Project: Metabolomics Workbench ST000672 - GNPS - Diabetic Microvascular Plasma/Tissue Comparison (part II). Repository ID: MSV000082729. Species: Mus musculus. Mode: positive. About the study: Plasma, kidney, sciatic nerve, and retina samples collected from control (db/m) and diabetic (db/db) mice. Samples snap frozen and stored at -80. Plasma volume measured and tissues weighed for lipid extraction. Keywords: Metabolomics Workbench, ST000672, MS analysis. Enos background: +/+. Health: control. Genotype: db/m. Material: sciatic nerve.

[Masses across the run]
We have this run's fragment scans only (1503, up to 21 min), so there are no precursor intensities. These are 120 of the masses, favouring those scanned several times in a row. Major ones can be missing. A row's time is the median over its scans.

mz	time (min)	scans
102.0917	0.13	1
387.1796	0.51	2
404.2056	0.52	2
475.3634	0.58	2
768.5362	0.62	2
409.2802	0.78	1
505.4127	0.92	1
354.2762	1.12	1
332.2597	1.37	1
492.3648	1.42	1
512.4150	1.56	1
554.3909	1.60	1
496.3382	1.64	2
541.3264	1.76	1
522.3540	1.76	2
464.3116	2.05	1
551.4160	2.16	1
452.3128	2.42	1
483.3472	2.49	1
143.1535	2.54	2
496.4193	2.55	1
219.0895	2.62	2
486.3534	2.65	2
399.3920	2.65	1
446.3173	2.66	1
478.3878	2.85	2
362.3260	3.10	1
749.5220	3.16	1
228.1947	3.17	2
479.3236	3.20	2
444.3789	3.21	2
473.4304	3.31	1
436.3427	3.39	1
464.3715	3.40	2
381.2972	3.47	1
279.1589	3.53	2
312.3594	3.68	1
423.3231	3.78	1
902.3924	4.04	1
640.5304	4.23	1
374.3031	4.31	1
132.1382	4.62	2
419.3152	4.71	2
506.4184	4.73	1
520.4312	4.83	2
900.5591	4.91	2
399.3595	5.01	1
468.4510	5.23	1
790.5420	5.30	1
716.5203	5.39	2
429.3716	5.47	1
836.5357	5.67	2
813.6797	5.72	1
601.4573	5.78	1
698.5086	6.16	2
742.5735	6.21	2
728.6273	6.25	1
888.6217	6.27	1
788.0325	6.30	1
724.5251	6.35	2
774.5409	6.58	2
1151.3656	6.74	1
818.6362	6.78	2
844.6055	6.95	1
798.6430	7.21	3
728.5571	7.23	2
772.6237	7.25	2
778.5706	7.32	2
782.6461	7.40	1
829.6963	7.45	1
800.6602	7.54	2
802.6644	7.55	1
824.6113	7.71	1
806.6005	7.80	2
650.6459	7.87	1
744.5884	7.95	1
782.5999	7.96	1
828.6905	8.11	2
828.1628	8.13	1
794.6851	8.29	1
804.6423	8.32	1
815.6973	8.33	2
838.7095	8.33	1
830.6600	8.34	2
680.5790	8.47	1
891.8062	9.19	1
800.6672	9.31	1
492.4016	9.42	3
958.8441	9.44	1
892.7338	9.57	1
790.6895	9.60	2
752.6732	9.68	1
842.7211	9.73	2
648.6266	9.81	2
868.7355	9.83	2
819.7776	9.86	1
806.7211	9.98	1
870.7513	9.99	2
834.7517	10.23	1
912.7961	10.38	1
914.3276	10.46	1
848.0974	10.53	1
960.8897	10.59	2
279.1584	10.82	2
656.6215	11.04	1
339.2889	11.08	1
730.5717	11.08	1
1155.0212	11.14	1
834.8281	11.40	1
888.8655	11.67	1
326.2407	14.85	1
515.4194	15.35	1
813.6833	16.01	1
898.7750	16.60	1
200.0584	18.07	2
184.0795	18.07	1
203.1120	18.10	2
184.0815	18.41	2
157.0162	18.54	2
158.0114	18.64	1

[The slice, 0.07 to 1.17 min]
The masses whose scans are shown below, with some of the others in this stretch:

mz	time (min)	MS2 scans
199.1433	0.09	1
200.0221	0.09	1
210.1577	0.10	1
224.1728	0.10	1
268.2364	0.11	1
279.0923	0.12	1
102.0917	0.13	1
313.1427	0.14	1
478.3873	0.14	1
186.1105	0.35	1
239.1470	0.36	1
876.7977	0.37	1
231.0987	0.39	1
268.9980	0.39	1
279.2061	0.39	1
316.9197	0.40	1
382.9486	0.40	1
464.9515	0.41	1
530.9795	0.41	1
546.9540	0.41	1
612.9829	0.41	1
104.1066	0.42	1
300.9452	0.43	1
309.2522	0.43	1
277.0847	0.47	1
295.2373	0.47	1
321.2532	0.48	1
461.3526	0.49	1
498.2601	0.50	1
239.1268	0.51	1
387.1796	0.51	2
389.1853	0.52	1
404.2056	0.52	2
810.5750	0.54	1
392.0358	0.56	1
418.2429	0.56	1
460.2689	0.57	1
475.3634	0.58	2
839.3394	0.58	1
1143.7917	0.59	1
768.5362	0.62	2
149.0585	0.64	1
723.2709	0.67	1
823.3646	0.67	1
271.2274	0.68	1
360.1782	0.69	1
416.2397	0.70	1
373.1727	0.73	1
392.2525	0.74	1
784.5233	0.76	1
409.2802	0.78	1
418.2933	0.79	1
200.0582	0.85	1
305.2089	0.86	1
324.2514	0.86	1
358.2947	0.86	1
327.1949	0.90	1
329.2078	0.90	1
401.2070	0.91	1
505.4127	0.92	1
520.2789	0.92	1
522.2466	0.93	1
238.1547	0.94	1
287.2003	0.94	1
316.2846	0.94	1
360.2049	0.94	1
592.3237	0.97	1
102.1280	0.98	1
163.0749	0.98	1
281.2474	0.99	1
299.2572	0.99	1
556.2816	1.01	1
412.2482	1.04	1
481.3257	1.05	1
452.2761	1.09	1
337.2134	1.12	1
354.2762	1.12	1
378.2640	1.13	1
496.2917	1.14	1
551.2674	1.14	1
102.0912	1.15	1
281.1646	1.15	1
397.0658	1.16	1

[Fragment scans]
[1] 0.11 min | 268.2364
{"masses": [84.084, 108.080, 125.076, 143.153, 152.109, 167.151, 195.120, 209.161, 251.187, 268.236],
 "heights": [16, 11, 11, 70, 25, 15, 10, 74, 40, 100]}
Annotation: No confident match or formula.

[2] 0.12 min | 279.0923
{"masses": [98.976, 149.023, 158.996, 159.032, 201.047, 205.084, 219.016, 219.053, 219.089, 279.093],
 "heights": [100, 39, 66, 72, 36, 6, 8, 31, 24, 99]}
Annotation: Ion formula C18H16OP+; adduct and structure open. Much of the strong signal is not assigned to this ion.

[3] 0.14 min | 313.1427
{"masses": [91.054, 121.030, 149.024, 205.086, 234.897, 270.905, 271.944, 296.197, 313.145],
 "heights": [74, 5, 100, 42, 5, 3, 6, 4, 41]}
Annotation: [M+H]+ of C19H20O4; probably Benzyl butyl phthalate, CCCCOC(=O)c1ccccc1C(=O)OCc1ccccc1 or a near isomer. Confidence 0.81.
Structure candidates for C19H20O4 [M+H]+, most likely first:
Benzyl butyl phthalate, CCCCOC(=O)c1ccccc1C(=O)OCc1ccccc1 (0.45)
other (0.55)
Peaks:
91.054 C7H7+
149.024 C8H5O3+
205.086 C12H13O3+
313.145 precursor

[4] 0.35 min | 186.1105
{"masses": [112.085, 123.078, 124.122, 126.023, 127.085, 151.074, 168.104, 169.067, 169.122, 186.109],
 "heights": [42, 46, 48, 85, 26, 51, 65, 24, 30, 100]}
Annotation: Tentative composition C9H16NO3+. The call may need more than this one scan.

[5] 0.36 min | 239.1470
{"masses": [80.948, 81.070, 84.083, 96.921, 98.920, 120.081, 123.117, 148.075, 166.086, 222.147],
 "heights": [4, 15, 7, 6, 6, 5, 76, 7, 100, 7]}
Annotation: Low-mass fragments fit 123.117 C9H15+, 81.070 C6H9+.

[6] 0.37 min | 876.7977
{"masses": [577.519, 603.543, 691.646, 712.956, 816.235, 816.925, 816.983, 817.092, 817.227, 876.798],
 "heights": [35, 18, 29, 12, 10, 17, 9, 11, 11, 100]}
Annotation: Tentative composition C55H106NO6+.

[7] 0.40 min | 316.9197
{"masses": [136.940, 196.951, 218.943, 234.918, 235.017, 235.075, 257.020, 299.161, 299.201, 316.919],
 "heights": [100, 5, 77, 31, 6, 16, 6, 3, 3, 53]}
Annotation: Reads as salt cluster ion (C4H9O8PNaK2+). Confidence 0.97.

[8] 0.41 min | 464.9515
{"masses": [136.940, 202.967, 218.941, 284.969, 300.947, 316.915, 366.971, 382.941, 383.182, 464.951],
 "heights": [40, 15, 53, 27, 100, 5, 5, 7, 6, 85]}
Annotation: Likely inorganic or metal-containing ion. Confidence 0.80.

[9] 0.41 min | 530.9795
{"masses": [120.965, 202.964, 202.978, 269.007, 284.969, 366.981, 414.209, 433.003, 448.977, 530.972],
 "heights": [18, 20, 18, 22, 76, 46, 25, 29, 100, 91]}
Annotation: Likely inorganic or metal-containing ion. Confidence 0.80.

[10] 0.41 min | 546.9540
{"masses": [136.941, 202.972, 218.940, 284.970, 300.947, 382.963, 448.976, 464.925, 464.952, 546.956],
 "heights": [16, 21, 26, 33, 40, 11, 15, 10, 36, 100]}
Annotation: Likely inorganic or metal-containing ion. Confidence 0.80.

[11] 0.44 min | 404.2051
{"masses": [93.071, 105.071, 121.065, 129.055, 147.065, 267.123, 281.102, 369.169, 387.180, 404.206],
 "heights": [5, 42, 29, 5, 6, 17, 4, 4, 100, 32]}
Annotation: Likely formula C22H26O6 ([M+NH4]+, ion C22H30NO6+). Confidence 0.99.
Structure candidates for C22H26O6 [M+NH4]+, most likely first:
Cc1ccc(C2OC3COC(c4ccc(C)cc4)OC3C(C(O)CO)O2)cc1 (0.47)
Cc1cccc(C2OC3COC(c4cccc(C)c4)OC3C(C(O)CO)O2)c1 (0.06)
Cc1ccccc1C1OC2COC(c3ccccc3C)OC2C(C(O)CO)O1 (0.05)
Cc1ccc(C2OCC(C3OC(c4ccc(C)cc4)OC3C(O)CO)O2)cc1 (0.04)
other (0.38)
Peaks:
93.071 C7H9+
105.071 C8H9+
121.065 C8H9O+
129.055 C6H9O3+
147.065 C6H11O4+
267.123 C14H19O5+
281.102 C14H17O6+
369.169 C22H25O5+
387.180 C22H27O6+
404.206 precursor

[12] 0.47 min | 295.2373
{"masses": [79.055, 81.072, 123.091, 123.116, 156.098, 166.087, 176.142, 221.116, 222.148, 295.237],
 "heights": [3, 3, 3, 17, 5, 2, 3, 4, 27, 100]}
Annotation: Candidate ion formulas, none certain: C17H31N2O2+ 0.51. Under C17H31N2O2+: peaks explained: 222.148 C13H20NO2+, 176.142 C12H18N+, 166.087 C9H12NO2+, 123.116 C9H15+, 123.091 C7H11N2+, 79.055 C6H7+.

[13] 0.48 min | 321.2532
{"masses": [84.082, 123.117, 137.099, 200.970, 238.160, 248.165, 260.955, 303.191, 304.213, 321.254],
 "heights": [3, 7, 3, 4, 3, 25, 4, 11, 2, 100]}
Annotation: Likely formula C19H32N2O2 ([M+H]+, ion C19H33N2O2+). Confidence 0.84.
Structure candidates for C19H32N2O2 [M+H]+, most likely first:
Camylofin, CCN(CC)CCNC(C(=O)OCCC(C)C)c1ccccc1 (0.23)
CC1(C)CC(NC(=O)C23CCC(C2)C(C)(C)C3=O)CC(C)(C)N1 (0.05)
CC1(C)CC(NC(=O)C2CC3CCCC(C2)C3=O)CC(C)(C)N1 (0.04)
other (0.68)
Peaks:
123.117 C9H15+
248.165 C15H22NO2+
321.254 precursor

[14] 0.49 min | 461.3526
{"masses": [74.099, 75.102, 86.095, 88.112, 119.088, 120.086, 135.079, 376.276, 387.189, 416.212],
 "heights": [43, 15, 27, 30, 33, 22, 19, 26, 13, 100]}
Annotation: Low-mass fragments fit 88.112 C5H14N+, 86.095 C5H12N+. Commonly read as 86.095 (leucine or isoleucine immonium), though other structures fit.

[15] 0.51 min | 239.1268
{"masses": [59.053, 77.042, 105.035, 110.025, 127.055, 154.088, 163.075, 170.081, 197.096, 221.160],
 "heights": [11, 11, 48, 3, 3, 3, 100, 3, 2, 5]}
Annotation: Likely formula C13H18O4 ([M+H]+, ion C13H19O4+). Confidence 0.92. Likely class: Benzene and substituted derivatives. A better scan would help confirm this.
Structure candidates for C13H18O4 [M+H]+, most likely first:
1-(2-hydroxypropoxy)propan-2-yl benzoate, CC(O)COCC(C)OC(=O)c1ccccc1 (0.16)
1-(1-hydroxypropan-2-yloxy)propan-2-yl benzoate, CC(CO)OCC(C)OC(=O)c1ccccc1 (0.05)
2-(2-hydroxypropoxy)propyl benzoate, CC(O)COC(C)COC(=O)c1ccccc1 (0.03)
3-(3-hydroxypropoxy)propyl benzoate, O=C(OCCCOCCCO)c1ccccc1 (0.03)
other (0.73)
Peaks:
163.075 C10H11O2+

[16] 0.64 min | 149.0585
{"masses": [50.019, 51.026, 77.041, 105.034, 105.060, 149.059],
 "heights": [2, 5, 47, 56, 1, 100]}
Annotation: Tentative composition C9H9O2+. May be an in-source fragment. Confidence 0.79.
Peaks:
105.034 C7H5O+
149.059 precursor

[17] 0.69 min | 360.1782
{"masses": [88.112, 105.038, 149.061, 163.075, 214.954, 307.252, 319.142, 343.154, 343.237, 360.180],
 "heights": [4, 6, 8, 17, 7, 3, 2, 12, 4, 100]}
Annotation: Mass differences fit NH3 to 343.154. Low-mass fragments fit 88.112 C5H14N+.

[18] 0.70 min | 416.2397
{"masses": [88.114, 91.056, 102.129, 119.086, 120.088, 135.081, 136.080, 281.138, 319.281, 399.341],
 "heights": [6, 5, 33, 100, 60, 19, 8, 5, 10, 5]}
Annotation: Low-mass fragments fit 135.081 C9H11O+, 119.086 C9H11+.

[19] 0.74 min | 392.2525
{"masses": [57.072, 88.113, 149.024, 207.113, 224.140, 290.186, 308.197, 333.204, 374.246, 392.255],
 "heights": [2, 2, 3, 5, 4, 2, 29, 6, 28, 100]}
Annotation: Ion formula C21H34N3O4+; adduct and structure open. Confidence 0.96. Likely class: Benzene and substituted derivatives.
Peaks:
88.113 C5H14N+
149.024 C8H5O3+
207.113 C11H15N2O2+
224.140 C11H18N3O2+
290.186 C16H24N3O2+
308.197 C16H26N3O3+
374.246 C21H32N3O3+
392.255 precursor

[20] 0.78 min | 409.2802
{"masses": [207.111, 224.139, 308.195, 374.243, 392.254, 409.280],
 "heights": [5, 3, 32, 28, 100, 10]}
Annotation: Tentative composition C21H37N4O4+. Confidence 0.89.
Peaks:
308.195 C16H26N3O3+
374.243 C21H32N3O3+
392.254 C21H34N3O4+
409.280 precursor

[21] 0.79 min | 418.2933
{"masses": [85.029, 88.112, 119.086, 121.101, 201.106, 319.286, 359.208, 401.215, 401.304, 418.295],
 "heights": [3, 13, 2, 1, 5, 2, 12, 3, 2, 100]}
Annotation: Low-mass fragments fit 121.101 C9H13+, 119.086 C9H11+, 88.112 C5H14N+, 85.029 C4H5O2+.

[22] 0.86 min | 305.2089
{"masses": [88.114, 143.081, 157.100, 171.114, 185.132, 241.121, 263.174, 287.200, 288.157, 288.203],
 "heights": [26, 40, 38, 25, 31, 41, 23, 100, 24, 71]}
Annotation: Mass differences fit H2O to 287.200.

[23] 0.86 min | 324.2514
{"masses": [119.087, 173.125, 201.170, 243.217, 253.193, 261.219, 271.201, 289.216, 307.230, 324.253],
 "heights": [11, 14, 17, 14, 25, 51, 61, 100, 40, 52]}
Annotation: Ion formula C19H34NO3+; adduct and structure open.

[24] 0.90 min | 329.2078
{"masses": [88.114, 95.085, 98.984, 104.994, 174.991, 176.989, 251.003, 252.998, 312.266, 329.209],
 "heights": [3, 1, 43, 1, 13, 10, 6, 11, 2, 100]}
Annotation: Ion formula C19H30NaO3+; adduct and structure open. Another ion of the same compound would help confirm this. Confidence 0.96.

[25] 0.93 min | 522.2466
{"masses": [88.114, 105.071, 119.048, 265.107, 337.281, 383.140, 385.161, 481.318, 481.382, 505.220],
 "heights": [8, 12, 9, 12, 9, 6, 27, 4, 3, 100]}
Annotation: Candidate ion formulas, none certain: C25H41NNaO7S+ 0.39. Mass differences fit NH3 to 505.220. Low-mass fragments fit 105.071 C8H9+.

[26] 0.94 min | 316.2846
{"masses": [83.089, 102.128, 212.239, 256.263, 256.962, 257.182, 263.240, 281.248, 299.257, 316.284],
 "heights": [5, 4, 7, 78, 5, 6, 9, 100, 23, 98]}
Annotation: Candidate ion formulas, none certain: C18H38NO3+ 0.72. Under C18H38NO3+: peaks explained: 299.257 C18H35O3+, 281.248 C18H33O2+, 256.263 C16H34NO+, 102.128 C6H16N+. Mass differences fit H2O + NH3 to 281.248, C2H4O2 to 256.263.

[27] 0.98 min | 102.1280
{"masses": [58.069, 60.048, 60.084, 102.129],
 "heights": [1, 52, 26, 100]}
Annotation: Tentative composition C6H16N+.

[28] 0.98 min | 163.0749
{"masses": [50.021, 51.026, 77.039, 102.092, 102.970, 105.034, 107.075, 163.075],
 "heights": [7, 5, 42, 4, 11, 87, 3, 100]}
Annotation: Ion formula C10H11O2+; adduct and structure open. Confidence 1.00.
Structure candidates, most likely first:
Allyl benzoate, C=CCOC(=O)c1ccccc1 as [M+H]+ (0.32)
Benzoylacetone, CC(=O)CC(=O)c1ccccc1 as [M+H]+ (0.07)
cyclopropyl benzoate, O=C(OC1CC1)c1ccccc1 as [M+H]+ (0.04)
3-hydroxypropyl benzoate, O=C(OCCCO)c1ccccc1 as [M+H-H2O]+ (0.03)
2-hydroxypropyl benzoate, CC(O)COC(=O)c1ccccc1 as [M+H-H2O]+ (0.03)
other (0.51)
Peaks:
77.039 C6H5+
105.034 C7H5O+
163.075 precursor

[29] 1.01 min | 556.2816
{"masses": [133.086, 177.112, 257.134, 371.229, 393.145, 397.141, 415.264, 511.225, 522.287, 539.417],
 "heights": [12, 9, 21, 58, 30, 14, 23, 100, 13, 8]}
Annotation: Candidate ion formulas, none certain: C31H43NO6P+ 0.08. Mass differences fit C2H7N to 511.225, C2H8NO4P to 415.264.

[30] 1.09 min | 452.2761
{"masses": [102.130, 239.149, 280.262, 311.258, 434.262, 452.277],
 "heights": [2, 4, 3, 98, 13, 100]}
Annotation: Level 3: LPE 16:1 | C21H42NO7P | [M+H]+.
Peaks:
311.258 C19H35O3+
452.277 precursor

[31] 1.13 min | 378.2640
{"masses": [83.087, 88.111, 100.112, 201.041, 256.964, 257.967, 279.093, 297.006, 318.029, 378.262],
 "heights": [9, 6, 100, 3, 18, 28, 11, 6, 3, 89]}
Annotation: Likely formula C22H35NO4 ([M+H]+, ion C22H36NO4+). Confidence 0.92. Likely class: Benzene and substituted derivatives.
Peaks:
88.111 C5H14N+
100.112 C6H14N+
378.262 precursor

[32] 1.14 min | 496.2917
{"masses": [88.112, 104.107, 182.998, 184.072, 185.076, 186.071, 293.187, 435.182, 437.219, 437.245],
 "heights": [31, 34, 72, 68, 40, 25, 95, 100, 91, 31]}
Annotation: Mass differences fit C3H9N to 437.219. Low-mass fragments fit 104.107 C5H14NO+, 88.112 C5H14N+. Commonly read as 104.107 (choline), though other structures fit.

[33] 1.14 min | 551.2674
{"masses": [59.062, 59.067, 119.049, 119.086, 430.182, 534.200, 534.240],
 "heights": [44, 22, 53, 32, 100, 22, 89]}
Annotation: Candidate ion formulas, none certain: C38H35N2O2+ 0.23; C30H39N4O4S+ 0.09. Mass differences fit NH3 to 534.240. Low-mass fragments fit 119.086 C9H11+.

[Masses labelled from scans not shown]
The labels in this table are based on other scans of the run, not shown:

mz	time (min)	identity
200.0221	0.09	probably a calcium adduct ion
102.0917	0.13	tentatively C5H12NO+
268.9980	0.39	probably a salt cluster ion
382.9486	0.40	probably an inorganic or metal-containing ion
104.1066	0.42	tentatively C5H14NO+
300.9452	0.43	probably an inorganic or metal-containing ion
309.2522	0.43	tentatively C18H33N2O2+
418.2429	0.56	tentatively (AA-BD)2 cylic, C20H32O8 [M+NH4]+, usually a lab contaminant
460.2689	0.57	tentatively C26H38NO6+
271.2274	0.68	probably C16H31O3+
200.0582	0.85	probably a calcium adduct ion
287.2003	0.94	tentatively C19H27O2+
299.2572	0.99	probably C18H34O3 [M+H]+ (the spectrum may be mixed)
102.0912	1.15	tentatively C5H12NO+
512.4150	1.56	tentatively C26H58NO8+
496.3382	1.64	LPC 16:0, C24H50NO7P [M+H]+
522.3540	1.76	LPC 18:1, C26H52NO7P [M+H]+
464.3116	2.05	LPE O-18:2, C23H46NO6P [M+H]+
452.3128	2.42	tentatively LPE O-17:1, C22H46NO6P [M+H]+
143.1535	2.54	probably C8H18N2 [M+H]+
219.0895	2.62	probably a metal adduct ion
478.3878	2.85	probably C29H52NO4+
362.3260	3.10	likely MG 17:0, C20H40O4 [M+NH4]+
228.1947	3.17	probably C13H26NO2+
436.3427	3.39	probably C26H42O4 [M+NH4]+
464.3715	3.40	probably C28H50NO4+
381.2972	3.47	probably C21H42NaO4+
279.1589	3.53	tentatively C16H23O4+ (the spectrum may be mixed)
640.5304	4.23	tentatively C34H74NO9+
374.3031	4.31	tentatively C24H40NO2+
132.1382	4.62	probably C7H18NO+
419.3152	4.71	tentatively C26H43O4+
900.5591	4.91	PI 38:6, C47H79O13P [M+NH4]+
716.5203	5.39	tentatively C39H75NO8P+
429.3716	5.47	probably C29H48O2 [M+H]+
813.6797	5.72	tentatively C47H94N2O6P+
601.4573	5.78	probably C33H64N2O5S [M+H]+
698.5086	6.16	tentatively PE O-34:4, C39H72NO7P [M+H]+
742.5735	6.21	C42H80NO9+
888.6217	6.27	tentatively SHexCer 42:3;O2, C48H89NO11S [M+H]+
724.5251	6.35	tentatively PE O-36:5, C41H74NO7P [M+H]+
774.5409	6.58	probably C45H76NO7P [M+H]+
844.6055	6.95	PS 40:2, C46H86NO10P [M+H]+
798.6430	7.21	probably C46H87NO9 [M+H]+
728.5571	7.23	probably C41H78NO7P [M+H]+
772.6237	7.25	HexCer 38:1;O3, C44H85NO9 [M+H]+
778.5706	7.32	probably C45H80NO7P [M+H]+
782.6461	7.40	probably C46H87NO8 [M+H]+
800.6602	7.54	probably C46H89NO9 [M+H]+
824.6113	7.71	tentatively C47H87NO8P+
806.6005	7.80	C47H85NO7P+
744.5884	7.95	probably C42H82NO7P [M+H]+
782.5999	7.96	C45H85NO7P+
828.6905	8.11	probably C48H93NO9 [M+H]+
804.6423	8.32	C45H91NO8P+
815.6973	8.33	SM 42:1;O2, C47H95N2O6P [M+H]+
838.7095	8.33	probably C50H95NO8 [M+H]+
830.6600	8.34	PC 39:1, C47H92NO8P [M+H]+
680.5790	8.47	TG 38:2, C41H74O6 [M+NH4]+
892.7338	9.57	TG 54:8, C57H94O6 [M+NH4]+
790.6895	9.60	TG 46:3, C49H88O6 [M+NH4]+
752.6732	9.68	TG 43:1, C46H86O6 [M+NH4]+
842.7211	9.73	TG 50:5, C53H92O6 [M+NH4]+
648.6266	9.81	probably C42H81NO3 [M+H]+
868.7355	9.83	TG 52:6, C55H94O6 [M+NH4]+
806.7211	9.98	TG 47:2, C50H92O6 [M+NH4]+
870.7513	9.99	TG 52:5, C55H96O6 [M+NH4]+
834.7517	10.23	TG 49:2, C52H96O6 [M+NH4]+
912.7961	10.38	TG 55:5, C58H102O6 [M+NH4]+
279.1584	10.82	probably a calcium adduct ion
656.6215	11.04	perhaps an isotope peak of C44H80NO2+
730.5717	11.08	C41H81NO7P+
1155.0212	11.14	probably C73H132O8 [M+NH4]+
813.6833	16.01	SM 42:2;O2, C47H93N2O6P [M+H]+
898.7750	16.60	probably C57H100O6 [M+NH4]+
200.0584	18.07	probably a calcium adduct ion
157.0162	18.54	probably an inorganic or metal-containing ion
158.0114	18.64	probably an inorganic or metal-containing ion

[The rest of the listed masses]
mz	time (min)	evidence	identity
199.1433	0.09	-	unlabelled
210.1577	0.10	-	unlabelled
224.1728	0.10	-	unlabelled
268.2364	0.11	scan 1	unlabelled
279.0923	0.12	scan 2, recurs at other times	probably C18H16OP+ (the spectrum may be mixed) (perhaps background, or a peak's tail)
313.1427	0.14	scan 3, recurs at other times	likely Benzyl butyl phthalate or an isomer, C19H20O4 [M+H]+, usually a lab contaminant (perhaps background, or a peak's tail)
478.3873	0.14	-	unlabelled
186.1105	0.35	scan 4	tentatively C9H16NO3+
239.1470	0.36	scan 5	unlabelled
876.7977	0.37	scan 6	tentatively C55H106NO6+
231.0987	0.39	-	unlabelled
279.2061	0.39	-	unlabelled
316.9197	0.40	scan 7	probably a salt cluster ion
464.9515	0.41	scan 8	probably an inorganic or metal-containing ion
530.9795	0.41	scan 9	probably an inorganic or metal-containing ion
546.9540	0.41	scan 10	probably an inorganic or metal-containing ion
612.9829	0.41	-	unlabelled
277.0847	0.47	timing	probably [M+K]+ of the molecule that gives 239.1268 (C13H18O4)
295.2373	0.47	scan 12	unlabelled
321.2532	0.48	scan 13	probably C19H32N2O2 [M+H]+
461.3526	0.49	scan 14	unlabelled
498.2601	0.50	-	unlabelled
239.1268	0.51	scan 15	probably C13H18O4 [M+H]+
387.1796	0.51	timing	probably [M+H]+ of the molecule that gives 404.2056 (C22H26O6)
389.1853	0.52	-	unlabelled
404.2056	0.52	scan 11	probably C22H26O6 [M+NH4]+
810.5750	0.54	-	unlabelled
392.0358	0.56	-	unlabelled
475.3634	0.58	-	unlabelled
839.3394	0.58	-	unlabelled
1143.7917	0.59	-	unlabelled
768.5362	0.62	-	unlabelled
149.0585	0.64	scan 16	tentatively C9H9O2+
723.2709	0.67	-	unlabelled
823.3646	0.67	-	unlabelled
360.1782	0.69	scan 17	unlabelled
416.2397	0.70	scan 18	unlabelled
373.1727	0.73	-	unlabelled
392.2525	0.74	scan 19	C21H34N3O4+
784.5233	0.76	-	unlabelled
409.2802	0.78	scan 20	tentatively C21H37N4O4+
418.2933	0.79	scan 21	unlabelled
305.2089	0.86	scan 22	unlabelled
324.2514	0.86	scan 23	probably C19H34NO3+
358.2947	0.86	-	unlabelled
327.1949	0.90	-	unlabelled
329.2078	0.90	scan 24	probably C19H30NaO3+
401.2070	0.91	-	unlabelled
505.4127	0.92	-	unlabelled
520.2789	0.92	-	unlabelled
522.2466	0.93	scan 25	unlabelled
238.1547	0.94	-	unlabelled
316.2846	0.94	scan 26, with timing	probably [M+NH4]+ of the molecule that gives 299.2572 (C18H34O3)
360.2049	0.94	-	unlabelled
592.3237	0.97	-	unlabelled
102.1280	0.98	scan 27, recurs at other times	tentatively C6H16N+ (perhaps background, or a peak's tail)
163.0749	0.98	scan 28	C10H11O2+
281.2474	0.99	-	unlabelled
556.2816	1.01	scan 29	unlabelled
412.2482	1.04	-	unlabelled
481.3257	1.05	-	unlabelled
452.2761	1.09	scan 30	LPE 16:1, C21H42NO7P [M+H]+
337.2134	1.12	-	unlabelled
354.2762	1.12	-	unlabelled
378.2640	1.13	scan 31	probably C22H35NO4 [M+H]+
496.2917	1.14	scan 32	unlabelled
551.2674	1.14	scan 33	unlabelled
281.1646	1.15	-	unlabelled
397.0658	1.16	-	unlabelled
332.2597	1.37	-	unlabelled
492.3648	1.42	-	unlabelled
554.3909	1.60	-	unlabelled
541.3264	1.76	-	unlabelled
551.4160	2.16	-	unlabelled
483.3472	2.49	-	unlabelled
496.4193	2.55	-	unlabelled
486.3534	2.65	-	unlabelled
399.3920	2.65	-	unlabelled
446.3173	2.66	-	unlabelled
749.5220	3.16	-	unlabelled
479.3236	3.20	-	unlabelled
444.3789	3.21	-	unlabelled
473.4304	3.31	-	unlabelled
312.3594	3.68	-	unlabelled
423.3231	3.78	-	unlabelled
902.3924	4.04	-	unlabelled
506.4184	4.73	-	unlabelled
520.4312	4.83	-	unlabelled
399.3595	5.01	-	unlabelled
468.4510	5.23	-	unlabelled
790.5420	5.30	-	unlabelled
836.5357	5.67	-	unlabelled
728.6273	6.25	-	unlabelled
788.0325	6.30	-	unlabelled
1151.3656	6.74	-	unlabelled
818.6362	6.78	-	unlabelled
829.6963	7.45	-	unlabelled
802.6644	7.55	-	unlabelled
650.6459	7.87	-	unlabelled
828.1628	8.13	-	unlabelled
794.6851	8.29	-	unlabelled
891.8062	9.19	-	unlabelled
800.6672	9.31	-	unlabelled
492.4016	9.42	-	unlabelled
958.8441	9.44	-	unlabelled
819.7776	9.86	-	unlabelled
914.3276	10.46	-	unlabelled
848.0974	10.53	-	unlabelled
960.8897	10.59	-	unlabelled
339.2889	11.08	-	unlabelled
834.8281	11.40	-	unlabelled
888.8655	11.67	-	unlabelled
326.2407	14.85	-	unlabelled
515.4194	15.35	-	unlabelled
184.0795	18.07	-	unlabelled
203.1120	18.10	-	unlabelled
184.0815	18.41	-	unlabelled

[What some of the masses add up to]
- At 0.51 min, 2 masses probably come from one molecule, C13H18O4: 239.1268 [M+H]+ and 277.0847 [M+K]+.
- At 0.52 min, 2 masses probably come from one molecule, C22H26O6: 404.2056 [M+NH4]+ and 387.1796 [M+H]+.
- At 0.99 min, 2 masses probably come from one molecule, C18H34O3: 299.2572 [M+H]+ and 316.2846 [M+NH4]+.